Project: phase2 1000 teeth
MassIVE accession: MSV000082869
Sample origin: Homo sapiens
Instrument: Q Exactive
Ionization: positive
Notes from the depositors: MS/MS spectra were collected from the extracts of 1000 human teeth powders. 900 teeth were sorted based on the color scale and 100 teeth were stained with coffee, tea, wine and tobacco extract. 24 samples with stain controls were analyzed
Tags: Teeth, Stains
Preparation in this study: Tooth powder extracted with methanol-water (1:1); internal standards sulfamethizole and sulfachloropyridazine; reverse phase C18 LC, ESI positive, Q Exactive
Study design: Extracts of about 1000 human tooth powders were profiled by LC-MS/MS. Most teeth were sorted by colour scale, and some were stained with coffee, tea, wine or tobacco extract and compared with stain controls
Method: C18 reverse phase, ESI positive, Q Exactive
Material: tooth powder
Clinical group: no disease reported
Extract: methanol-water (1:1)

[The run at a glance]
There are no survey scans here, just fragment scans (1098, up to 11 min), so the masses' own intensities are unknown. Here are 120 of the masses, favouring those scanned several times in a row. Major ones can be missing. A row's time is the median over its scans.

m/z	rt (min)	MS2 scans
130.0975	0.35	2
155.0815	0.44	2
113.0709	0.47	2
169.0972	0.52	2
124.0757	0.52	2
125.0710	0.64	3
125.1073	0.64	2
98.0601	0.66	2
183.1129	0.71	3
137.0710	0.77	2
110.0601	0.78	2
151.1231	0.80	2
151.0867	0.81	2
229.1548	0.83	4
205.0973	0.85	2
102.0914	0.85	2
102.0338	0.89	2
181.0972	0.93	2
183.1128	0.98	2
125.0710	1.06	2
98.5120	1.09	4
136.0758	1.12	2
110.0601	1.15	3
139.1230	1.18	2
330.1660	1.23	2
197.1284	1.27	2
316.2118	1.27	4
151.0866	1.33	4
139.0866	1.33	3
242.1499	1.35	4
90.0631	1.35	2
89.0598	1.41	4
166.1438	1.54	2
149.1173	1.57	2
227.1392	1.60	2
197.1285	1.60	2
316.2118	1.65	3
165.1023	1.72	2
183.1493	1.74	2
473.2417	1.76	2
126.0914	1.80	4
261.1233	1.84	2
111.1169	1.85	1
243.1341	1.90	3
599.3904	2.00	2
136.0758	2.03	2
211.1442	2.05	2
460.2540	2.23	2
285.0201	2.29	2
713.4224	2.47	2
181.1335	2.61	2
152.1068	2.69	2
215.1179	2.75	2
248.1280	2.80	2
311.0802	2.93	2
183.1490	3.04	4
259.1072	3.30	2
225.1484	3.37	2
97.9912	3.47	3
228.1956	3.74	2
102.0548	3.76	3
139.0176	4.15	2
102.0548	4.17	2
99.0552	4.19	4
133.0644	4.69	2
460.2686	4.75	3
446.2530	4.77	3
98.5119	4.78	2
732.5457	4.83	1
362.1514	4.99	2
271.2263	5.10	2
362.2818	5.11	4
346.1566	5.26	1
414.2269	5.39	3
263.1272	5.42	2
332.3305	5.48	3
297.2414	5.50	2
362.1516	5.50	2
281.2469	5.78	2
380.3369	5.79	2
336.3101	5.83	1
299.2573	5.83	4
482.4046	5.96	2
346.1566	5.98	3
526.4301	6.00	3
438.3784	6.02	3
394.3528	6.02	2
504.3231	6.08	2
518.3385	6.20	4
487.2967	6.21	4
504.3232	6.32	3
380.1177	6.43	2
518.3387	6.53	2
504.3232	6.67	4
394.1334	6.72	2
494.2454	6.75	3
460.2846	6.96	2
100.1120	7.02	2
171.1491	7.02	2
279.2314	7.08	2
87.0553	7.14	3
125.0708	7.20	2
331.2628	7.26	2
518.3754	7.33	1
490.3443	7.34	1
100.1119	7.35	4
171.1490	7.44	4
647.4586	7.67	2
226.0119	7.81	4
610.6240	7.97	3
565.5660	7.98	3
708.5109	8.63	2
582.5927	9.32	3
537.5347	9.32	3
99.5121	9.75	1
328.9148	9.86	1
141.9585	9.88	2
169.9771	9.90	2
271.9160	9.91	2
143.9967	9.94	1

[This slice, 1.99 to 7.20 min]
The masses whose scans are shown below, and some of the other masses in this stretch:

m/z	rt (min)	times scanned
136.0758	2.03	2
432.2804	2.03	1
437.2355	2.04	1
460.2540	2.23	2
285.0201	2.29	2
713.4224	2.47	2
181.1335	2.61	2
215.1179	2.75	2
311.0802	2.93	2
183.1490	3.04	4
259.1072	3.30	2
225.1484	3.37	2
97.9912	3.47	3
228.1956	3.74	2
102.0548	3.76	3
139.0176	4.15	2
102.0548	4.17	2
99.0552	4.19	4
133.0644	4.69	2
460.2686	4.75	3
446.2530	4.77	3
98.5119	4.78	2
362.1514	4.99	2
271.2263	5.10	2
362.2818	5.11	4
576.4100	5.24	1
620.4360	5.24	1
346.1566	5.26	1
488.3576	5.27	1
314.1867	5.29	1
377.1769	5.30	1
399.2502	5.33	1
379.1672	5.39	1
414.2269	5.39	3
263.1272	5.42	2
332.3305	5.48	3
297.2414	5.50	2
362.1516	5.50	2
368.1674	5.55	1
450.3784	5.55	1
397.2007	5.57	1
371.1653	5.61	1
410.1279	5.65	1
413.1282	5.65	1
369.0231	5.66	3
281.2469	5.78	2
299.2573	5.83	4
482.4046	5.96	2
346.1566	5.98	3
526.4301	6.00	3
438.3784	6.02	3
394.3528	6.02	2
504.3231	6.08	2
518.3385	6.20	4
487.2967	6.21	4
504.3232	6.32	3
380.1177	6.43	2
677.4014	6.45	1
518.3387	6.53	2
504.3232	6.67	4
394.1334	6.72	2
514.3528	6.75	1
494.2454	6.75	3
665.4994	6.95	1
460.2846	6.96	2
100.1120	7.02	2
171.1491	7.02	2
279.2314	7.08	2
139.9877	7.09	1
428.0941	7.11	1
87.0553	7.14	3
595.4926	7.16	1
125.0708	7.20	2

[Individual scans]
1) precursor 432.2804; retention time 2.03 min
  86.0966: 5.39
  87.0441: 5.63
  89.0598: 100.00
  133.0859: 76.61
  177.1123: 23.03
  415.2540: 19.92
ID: [M+NH4]+ of C18H38O10, probably Nonaethylene glycol, OCCOCCOCCOCCOCCOCCOCCOCCOCCO. Likely class: Organooxygen compounds.
Fragment ions:
- 415.2540: C18H39O10+
- 177.1123: C8H17O4+ from *CCOCCOCCOCCO
- 133.0859: C6H13O3+ from *CCOCCOCCO
- 89.0598: C4H9O2+ from *CCOCCO
- 87.0441: C4H7O2+
Ranked candidates for C18H38O10 [M+NH4]+:
- Nonaethylene glycol, OCCOCCOCCOCCOCCOCCOCCOCCOCCO, p=0.88
- something else, p=0.12

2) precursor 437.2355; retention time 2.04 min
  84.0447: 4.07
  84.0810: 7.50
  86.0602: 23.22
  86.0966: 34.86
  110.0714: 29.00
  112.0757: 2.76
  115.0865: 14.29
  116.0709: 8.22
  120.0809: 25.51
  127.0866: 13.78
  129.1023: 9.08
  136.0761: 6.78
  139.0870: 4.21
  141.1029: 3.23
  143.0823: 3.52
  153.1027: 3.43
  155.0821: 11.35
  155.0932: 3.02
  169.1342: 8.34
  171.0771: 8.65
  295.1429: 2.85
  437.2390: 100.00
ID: Comes out with scan 1, and together they fit one molecule, C18H38O10, as [M+NH4]+ there and [M+Na]+ here. Without that clue: Tentative composition C19H34N4NaO6+. This ion alone may not settle the call.
Fragment ions:
- 437.2390: C19H34N4NaO6+ (precursor)
- 169.1342: C9H17N2O+
- 155.0932: C6H11N4O+
- 155.0821: C7H11N2O2+
- 153.1027: C8H13N2O+
- 141.1029: C7H13N2O+
- 139.0870: C7H11N2O+
- 136.0761: C8H10NO+
- 129.1023: C6H13N2O+
- 127.0866: C6H11N2O+
- 120.0809: C8H10N+
- 116.0709: C5H10NO2+
- 115.0865: C5H11N2O+
- 110.0714: C5H8N3+
- 86.0966: C5H12N+
- 86.0602: C4H8NO+
- 84.0810: C5H10N+
- 84.0447: C4H6NO+

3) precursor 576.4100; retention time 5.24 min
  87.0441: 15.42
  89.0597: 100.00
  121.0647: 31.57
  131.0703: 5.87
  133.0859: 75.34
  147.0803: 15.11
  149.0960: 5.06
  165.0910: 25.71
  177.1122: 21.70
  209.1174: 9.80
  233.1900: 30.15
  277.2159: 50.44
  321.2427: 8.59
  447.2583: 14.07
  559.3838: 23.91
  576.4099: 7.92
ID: [M+NH4]+ of C30H54O9; best candidate, uncertain: Anapoe-X-114, CC(C)(C)CC(C)(C)c1ccc(OCCOCCOCCOCCOCCOCCOCCOCCO)cc1.
Fragment ions:
- 576.4099: C30H58NO9+ (precursor)
- 559.3838: C30H55O9+
- 447.2583: C22H39O9+
- 277.2159: C18H29O2+
- 233.1900: C16H25O+
- 209.1174: C12H17O3+
- 177.1122: C8H17O4+
- 165.0910: C10H13O2+
- 149.0960: C10H13O+
- 147.0803: C10H11O+
- 133.0859: C6H13O3+
- 131.0703: C6H11O3+
- 121.0647: C8H9O+
- 89.0597: C4H9O2+
- 87.0441: C4H7O2+
Ranked candidates for C30H54O9 [M+NH4]+:
- Anapoe-X-114, CC(C)(C)CC(C)(C)c1ccc(OCCOCCOCCOCCOCCOCCOCCOCCO)cc1, p=0.53
- CCCCCCCCc1ccc(OCCOCCOCCOCCOCCOCCOCCOCCO)cc1, p=0.11
- something else, p=0.36

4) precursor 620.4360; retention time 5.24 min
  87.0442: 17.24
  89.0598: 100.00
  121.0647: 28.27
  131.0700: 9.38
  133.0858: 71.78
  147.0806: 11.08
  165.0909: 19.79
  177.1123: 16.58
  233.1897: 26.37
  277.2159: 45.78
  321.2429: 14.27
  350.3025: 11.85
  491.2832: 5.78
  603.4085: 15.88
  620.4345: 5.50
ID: [M+NH4]+ of C32H58O10; best candidate, uncertain: Igepal CA, CC(C)(C)CC(C)(C)c1ccc(OCCOCCOCCOCCOCCOCCOCCOCCOCCO)cc1. Likely class: Benzene and substituted derivatives.
Fragment ions:
- 620.4345: C32H62NO10+ (precursor)
- 603.4085: C32H59O10+
- 491.2832: C24H43O10+
- 321.2429: C20H33O3+
- 277.2159: C18H29O2+
- 233.1897: C16H25O+
- 177.1123: C8H17O4+
- 165.0909: C10H13O2+
- 147.0806: C10H11O+
- 133.0858: C6H13O3+
- 131.0700: C6H11O3+
- 121.0647: C8H9O+
- 89.0598: C4H9O2+
- 87.0442: C4H7O2+
Ranked candidates for C32H58O10 [M+NH4]+:
- Igepal CA, CC(C)(C)CC(C)(C)c1ccc(OCCOCCOCCOCCOCCOCCOCCOCCOCCO)cc1, p=0.55
- CCCCCCCCc1ccc(OCCOCCOCCOCCOCCOCCOCCOCCOCCO)cc1, p=0.13
- something else, p=0.32

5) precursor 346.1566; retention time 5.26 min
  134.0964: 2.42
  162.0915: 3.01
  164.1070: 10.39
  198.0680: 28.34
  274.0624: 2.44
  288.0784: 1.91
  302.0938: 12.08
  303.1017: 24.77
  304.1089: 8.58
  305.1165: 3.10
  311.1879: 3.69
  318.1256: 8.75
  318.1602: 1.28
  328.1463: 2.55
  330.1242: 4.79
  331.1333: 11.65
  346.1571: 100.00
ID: Likely formula C20H24ClNO2 ([M+H]+, ion C20H25ClNO2+).
Fragment ions:
- 346.1571: C20H25ClNO2+ (precursor)
- 331.1333: C19H22ClNO2+•
- 330.1242: C19H21ClNO2+
- 328.1463: C20H23ClNO+
- 318.1256: C18H21ClNO2+
- 311.1879: C20H25NO2+•
- 305.1165: C17H20ClNO2+•
- 304.1089: C17H19ClNO2+
- 303.1017: C17H18ClNO2+•
- 302.0938: C17H17ClNO2+
- 288.0784: C16H15ClNO2+
- 274.0624: C15H13ClNO2+
- 198.0680: C10H13ClNO+
- 164.1070: C10H14NO+
- 162.0915: C10H12NO+
- 134.0964: C9H12N+
Ranked candidates for C20H24ClNO2 [M+H]+:
- CC1=CC(=O)C(C(C)C)=CC1=Nc1cc(C(C)C)c(O)c(Cl)c1C (in silico), p=0.11
- something else, p=0.89

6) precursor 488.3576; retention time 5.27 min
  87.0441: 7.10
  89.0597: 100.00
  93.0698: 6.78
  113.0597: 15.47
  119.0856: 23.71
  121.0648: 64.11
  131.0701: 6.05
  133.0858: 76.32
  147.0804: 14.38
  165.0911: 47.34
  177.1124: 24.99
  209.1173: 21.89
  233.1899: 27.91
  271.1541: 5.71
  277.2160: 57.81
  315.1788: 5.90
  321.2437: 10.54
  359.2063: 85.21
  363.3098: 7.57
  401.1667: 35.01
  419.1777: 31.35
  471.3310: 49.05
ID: [M+NH4]+ of C26H46O7, probably CC(C)(C)CC(C)(C)c1ccc(OCCOCCOCCOCCOCCOCCO)cc1. Likely class: Benzene and substituted derivatives.
Fragment ions:
- 471.3310: C26H47O7+
- 363.3098: C20H43O5+
- 359.2063: C18H31O7+ from *c1ccc(OCCOCCOCCOCCOCCOCCO)cc1
- 315.1788: C16H27O6+
- 271.1541: C14H23O5+
- 233.1899: C16H25O+ from *CCOc1ccc(C(C)(C)CC(C)(C)C)cc1
- 209.1173: C12H17O3+
- 165.0911: C10H13O2+
- 147.0804: C10H11O+
- 131.0701: C6H11O3+
- 121.0648: C8H9O+
- 119.0856: C9H11+
- 113.0597: C6H9O2+
- 93.0698: C7H9+
- 87.0441: C4H7O2+
Ranked candidates for C26H46O7 [M+NH4]+:
- CC(C)(C)CC(C)(C)c1ccc(OCCOCCOCCOCCOCCOCCO)cc1, p=0.74
- something else, p=0.26

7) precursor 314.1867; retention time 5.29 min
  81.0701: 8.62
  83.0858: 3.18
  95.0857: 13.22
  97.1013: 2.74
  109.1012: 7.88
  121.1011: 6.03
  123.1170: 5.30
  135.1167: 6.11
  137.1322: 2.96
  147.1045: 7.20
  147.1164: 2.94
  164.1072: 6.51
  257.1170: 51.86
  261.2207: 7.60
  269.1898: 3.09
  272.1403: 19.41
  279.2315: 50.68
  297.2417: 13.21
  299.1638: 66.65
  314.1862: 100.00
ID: Likely formula C18H23N3O2 ([M+H]+, ion C18H24N3O2+).

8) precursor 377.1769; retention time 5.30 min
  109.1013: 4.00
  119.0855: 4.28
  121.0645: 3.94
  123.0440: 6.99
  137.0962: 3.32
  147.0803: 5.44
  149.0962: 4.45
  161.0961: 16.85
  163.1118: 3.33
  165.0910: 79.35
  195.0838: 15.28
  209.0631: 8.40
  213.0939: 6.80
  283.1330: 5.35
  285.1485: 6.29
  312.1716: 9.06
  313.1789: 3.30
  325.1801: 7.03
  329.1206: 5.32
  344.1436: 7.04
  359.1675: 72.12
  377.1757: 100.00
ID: Candidate ion formulas, none certain: C21H29O4S+, score 0.86. Under C21H29O4S+: assigned product ions: 359.1675 C21H27O3S+, 329.1206 C19H21O3S+, 325.1801 C21H25O3+, 313.1789 C20H25O3+, 285.1485 C18H21O3+, 283.1330 C18H19O3+, 213.0939 C11H17O2S+, 209.0631 C11H13O2S+, 195.0838 C11H15OS+, 165.0910 C10H13O2+, 163.1118 C11H15O+, 161.0961 C11H13O+, 149.0962 C10H13O+, 147.0803 C10H11O+, 137.0962 C9H13O+, 123.0440 C7H7O2+, 121.0645 C8H9O+, 119.0855 C9H11+, 109.1013 C8H13+. Losses from the precursor: H2O to 359.1675.

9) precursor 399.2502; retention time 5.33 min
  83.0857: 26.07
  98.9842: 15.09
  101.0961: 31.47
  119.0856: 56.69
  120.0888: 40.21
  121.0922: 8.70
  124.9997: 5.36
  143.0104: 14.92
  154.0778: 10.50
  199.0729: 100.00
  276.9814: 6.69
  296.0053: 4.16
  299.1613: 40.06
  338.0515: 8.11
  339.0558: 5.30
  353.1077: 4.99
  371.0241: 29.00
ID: [M+H]+ of C18H39O7P, probably Tri(butoxyethyl)phosphate, CCCCOCCOP(=O)(OCCOCCCC)OCCOCCCC.
Fragment ions:
- 299.1613: C12H28O6P+ from *OP(=O)(OCCOCCCC)OCCOCCCC
- 199.0729: C6H16O5P+
- 154.0778: C12H10+•
- 143.0104: C2H8O5P+
- 124.9997: C2H6O4P+
- 119.0856: C9H11+
- 101.0961: C6H13O+ from *CCOCCCC
- 98.9842: H4O4P+
- 83.0857: C6H11+
Ranked candidates for C18H39O7P [M+H]+:
- Tri(butoxyethyl)phosphate, CCCCOCCOP(=O)(OCCOCCCC)OCCOCCCC, p=0.89
- something else, p=0.11

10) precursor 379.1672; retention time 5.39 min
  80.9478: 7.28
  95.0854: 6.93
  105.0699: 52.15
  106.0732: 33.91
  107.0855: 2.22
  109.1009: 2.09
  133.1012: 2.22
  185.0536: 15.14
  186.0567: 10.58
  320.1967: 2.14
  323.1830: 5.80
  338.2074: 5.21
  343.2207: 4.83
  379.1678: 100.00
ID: By mass alone: 105.0699 C8H9+, 95.0854 C7H11+.

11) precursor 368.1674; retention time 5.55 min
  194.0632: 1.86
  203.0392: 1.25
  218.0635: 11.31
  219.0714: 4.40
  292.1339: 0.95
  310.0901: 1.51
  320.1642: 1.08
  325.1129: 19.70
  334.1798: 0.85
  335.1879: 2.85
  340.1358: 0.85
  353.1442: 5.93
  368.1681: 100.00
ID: Likely formula C22H25NO2S ([M+H]+, ion C22H26NO2S+).
Fragment ions:
- 368.1681: C22H26NO2S+ (precursor)
- 353.1442: C21H23NO2S+•
- 340.1358: C20H22NO2S+
- 335.1879: C22H25NO2+•
- 334.1798: C22H24NO2+
- 325.1129: C19H19NO2S+•
- 320.1642: C21H22NO2+
- 310.0901: C18H16NO2S+
- 292.1339: C19H18NO2+
- 219.0714: C12H13NOS+•
- 218.0635: C12H12NOS+
- 194.0632: C10H12NOS+

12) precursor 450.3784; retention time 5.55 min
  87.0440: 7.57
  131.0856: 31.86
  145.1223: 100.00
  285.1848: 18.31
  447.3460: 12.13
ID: Tentative composition C24H52NO6+. A better scan would help confirm this.
Fragment ions:
- 145.1223: C8H17O2+
- 131.0856: C10H11+
- 87.0440: C4H7O2+

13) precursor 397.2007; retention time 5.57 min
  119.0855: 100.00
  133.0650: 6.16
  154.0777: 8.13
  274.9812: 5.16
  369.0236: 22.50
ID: Likely formula C24H28O5 ([M+H]+, ion C24H29O5+).
Fragment ions:
- 133.0650: C9H9O+
- 119.0855: C9H11+

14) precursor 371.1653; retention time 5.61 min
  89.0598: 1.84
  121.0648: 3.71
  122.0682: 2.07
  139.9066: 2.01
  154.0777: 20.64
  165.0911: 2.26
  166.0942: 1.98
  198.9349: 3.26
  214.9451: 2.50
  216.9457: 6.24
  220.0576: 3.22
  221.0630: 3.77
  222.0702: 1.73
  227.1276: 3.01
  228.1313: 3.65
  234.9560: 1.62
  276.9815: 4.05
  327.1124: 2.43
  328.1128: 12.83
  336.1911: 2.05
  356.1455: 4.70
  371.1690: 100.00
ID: By mass alone: 121.0648 C8H9O+, 89.0598 C4H9O2+.

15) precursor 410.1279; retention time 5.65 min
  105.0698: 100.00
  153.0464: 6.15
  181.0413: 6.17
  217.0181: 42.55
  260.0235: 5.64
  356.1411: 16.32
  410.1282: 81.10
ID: Likely formula C21H25Cl2NO3 ([M+H]+, ion C21H26Cl2NO3+).
Fragment ions:
- 410.1282: C21H26Cl2NO3+ (precursor)
- 356.1411: C21H23ClNO2+
- 260.0235: C11H12Cl2NO2+
- 217.0181: C10H11Cl2O+
- 181.0413: C10H10ClO+
- 153.0464: C9H10Cl+
- 105.0698: C8H9+

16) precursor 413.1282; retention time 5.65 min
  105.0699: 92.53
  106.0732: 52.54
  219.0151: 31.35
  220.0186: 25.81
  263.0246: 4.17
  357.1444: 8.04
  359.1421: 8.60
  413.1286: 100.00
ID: By mass alone: 105.0699 C8H9+.

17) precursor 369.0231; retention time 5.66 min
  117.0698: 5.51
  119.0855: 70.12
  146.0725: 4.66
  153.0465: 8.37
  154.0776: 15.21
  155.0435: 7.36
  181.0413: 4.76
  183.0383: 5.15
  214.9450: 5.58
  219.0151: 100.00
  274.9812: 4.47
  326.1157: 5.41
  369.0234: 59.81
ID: By mass alone: 119.0855 C9H11+, 117.0698 C9H9+.

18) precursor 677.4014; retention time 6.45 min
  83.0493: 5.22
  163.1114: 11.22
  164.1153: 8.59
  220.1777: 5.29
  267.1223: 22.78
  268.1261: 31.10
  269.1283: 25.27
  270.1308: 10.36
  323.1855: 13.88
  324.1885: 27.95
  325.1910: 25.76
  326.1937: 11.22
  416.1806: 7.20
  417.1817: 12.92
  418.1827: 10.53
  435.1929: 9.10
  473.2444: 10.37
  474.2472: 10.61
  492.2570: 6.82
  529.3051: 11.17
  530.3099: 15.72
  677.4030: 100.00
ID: By mass alone: 83.0493 C5H7O+.

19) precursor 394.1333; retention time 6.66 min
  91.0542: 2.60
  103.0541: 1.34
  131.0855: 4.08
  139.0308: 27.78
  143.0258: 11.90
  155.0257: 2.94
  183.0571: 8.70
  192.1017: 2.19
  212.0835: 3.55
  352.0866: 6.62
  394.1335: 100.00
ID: Candidate ion formulas, none certain: C21H26Cl2NO2+, score 0.12. Losses from the precursor: C3H6 to 352.0866. By mass alone: 131.0855 C10H11+, 91.0542 C7H7+.

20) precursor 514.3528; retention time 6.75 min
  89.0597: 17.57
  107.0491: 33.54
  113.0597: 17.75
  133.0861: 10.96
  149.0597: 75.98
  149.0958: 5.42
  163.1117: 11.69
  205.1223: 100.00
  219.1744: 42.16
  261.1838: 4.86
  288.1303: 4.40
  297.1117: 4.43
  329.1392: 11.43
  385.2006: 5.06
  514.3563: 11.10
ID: Likely formula C31H44O5 ([M+NH4]+, ion C31H48NO5+).
Fragment ions:
- 514.3563: C31H48NO5+ (precursor)
- 385.2006: C23H29O5+
- 329.1392: C19H21O5+
- 261.1838: C17H25O2+
- 219.1744: C15H23O+
- 205.1223: C13H17O2+
- 163.1117: C11H15O+
- 149.0958: C10H13O+
- 149.0597: C9H9O2+
- 113.0597: C6H9O2+
- 107.0491: C7H7O+
Ranked candidates for C31H44O5 [M+NH4]+:
- Cc1cc(CCC(=O)O)cc(C(C)(C)C)c1OC(=O)CCc1cc(C(C)(C)C)c(O)c(C(C)(C)C)c1, p=0.15
- something else, p=0.85

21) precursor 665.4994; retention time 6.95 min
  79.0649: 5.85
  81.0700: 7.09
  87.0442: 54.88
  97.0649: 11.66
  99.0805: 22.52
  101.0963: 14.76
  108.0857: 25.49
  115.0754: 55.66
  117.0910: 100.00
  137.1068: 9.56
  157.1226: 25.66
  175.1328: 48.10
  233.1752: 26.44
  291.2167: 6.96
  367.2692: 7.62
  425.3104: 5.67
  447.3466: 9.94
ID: Candidate ion formulas, none certain: C39H69O8+, score 0.22; C40H65N4O4+, score 0.09. By mass alone: 157.1226 C9H17O2+, 137.1068 C8H13N2+, 117.0910 C6H13O2+, 115.0754 C6H11O2+, 101.0963 C6H13O+, 99.0805 C6H11O+, 97.0649 C6H9O+, 87.0442 C4H7O2+, 81.0700 C6H9+.

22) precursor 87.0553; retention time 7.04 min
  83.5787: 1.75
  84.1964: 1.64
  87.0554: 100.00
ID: Tentative composition C3H7N2O+. A better scan would help confirm this.

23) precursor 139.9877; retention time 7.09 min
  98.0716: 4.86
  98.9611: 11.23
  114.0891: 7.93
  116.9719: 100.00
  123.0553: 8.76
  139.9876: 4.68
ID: Reads as inorganic or metal-containing ion. A better scan would help confirm this.

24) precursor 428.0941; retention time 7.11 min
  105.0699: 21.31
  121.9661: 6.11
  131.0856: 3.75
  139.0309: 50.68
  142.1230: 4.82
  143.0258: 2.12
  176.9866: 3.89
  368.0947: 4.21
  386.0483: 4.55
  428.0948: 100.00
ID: Tentative composition C21H25Cl3NO2+.
Fragment ions:
- 428.0948: C21H25Cl3NO2+ (precursor)
- 386.0483: C18H19Cl3NO2+
- 176.9866: C7H7Cl2O+
- 143.0258: C7H8ClO+
- 142.1230: C8H16NO+
- 139.0309: C8H8Cl+
- 131.0856: C10H11+
- 105.0699: C8H9+

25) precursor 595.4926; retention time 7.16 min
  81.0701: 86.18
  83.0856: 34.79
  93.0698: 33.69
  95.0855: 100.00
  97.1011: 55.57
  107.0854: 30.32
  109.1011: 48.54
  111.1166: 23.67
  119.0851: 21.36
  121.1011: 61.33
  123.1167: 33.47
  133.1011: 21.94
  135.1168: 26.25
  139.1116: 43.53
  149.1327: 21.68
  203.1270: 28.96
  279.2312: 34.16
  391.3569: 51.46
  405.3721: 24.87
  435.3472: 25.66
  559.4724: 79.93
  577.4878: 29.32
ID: Likely formula C36H66O6 ([M+H]+, ion C36H67O6+). Likely class: Fatty Acyls.
Fragment ions:
- 559.4724: C36H63O4+
- 435.3472: C27H47O4+
- 405.3721: C27H49O2+
- 391.3569: C26H47O2+
- 279.2312: C18H31O2+
- 203.1270: C10H19O4+
- 149.1327: C11H17+
- 139.1116: C9H15O+
- 135.1168: C10H15+
- 133.1011: C10H13+
- 123.1167: C9H15+
- 121.1011: C9H13+
- 119.0851: C9H11+
- 111.1166: C8H15+
- 109.1011: C8H13+
- 107.0854: C8H11+
- 97.1011: C7H13+
- 95.0855: C7H11+
- 93.0698: C7H9+
- 83.0856: C6H11+
- 81.0701: C6H9+

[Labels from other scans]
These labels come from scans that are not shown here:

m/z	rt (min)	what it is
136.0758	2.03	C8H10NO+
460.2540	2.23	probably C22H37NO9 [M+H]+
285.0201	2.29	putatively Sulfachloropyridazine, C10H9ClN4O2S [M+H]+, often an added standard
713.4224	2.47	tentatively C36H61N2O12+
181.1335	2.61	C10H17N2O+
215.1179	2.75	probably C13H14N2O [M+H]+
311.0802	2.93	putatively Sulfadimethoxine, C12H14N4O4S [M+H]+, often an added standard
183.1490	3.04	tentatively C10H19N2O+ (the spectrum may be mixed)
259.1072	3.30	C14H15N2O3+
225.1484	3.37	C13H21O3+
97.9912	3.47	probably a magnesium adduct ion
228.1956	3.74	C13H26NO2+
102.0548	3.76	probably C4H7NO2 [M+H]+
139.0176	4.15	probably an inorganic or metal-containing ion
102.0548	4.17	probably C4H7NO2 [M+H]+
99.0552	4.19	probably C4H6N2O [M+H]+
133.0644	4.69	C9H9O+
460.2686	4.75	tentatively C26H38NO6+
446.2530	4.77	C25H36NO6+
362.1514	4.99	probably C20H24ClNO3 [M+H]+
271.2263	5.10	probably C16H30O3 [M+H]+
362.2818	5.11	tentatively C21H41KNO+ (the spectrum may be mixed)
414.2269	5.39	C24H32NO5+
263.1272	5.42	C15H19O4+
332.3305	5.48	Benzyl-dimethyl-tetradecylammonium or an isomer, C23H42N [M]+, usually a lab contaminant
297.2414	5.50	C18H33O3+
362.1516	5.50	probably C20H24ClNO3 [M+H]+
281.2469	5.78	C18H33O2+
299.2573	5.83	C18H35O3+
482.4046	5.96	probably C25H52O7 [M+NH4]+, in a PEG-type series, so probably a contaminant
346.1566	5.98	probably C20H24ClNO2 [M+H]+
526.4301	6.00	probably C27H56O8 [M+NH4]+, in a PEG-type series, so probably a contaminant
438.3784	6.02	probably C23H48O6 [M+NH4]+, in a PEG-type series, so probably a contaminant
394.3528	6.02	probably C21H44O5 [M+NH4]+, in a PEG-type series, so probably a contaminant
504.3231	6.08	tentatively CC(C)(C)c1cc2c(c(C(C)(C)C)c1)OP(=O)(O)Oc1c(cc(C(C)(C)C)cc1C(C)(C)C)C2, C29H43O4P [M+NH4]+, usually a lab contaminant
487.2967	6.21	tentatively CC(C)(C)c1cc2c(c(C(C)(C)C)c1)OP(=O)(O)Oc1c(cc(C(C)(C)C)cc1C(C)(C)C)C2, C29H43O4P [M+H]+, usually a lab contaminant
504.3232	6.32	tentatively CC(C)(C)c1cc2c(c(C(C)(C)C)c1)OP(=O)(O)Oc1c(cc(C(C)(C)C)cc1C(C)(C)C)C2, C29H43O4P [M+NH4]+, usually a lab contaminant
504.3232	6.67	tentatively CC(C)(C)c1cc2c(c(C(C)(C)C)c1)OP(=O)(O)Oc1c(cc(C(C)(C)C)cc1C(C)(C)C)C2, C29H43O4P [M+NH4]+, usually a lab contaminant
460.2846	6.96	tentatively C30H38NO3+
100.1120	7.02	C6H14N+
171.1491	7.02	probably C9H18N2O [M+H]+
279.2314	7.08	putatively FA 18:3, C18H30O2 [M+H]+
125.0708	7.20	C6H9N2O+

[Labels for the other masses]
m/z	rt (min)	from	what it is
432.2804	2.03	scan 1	likely Nonaethylene glycol, C18H38O10 [M+NH4]+, usually a lab contaminant
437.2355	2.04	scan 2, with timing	tentatively C19H34N4NaO6+, though it may just be [M+Na]+ of the molecule that gives 432.2804 (likely Nonaethylene glycol), usually a lab contaminant
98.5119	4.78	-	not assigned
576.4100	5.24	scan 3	tentatively Anapoe-X-114, C30H54O9 [M+NH4]+, usually a lab contaminant
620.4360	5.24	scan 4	tentatively Igepal CA, C32H58O10 [M+NH4]+, usually a lab contaminant
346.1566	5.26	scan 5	probably C20H24ClNO2 [M+H]+
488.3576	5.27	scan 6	likely CC(C)(C)CC(C)(C)c1ccc(OCCOCCOCCOCCOCCOCCO)cc1, C26H46O7 [M+NH4]+, usually a lab contaminant
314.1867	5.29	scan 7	probably C18H23N3O2 [M+H]+
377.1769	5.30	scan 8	not assigned
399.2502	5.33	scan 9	likely Tri(butoxyethyl)phosphate, C18H39O7P [M+H]+, usually a lab contaminant
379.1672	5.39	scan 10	not assigned
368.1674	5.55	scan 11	probably C22H25NO2S [M+H]+
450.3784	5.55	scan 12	tentatively C24H52NO6+
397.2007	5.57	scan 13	probably C24H28O5 [M+H]+
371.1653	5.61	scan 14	not assigned
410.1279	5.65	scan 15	probably C21H25Cl2NO3 [M+H]+
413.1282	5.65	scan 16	not assigned
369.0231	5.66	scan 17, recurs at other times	not assigned (perhaps background, or a peak's tail)
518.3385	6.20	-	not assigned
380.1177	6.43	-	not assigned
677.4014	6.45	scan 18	not assigned
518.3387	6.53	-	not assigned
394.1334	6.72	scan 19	not assigned
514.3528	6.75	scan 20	probably C31H44O5 [M+NH4]+
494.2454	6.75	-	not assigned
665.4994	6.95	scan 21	not assigned
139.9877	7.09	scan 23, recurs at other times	probably an inorganic or metal-containing ion (perhaps background, or a peak's tail)
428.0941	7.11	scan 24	tentatively C21H25Cl3NO2+
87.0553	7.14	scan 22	tentatively C3H7N2O+
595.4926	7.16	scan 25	probably C36H66O6 [M+H]+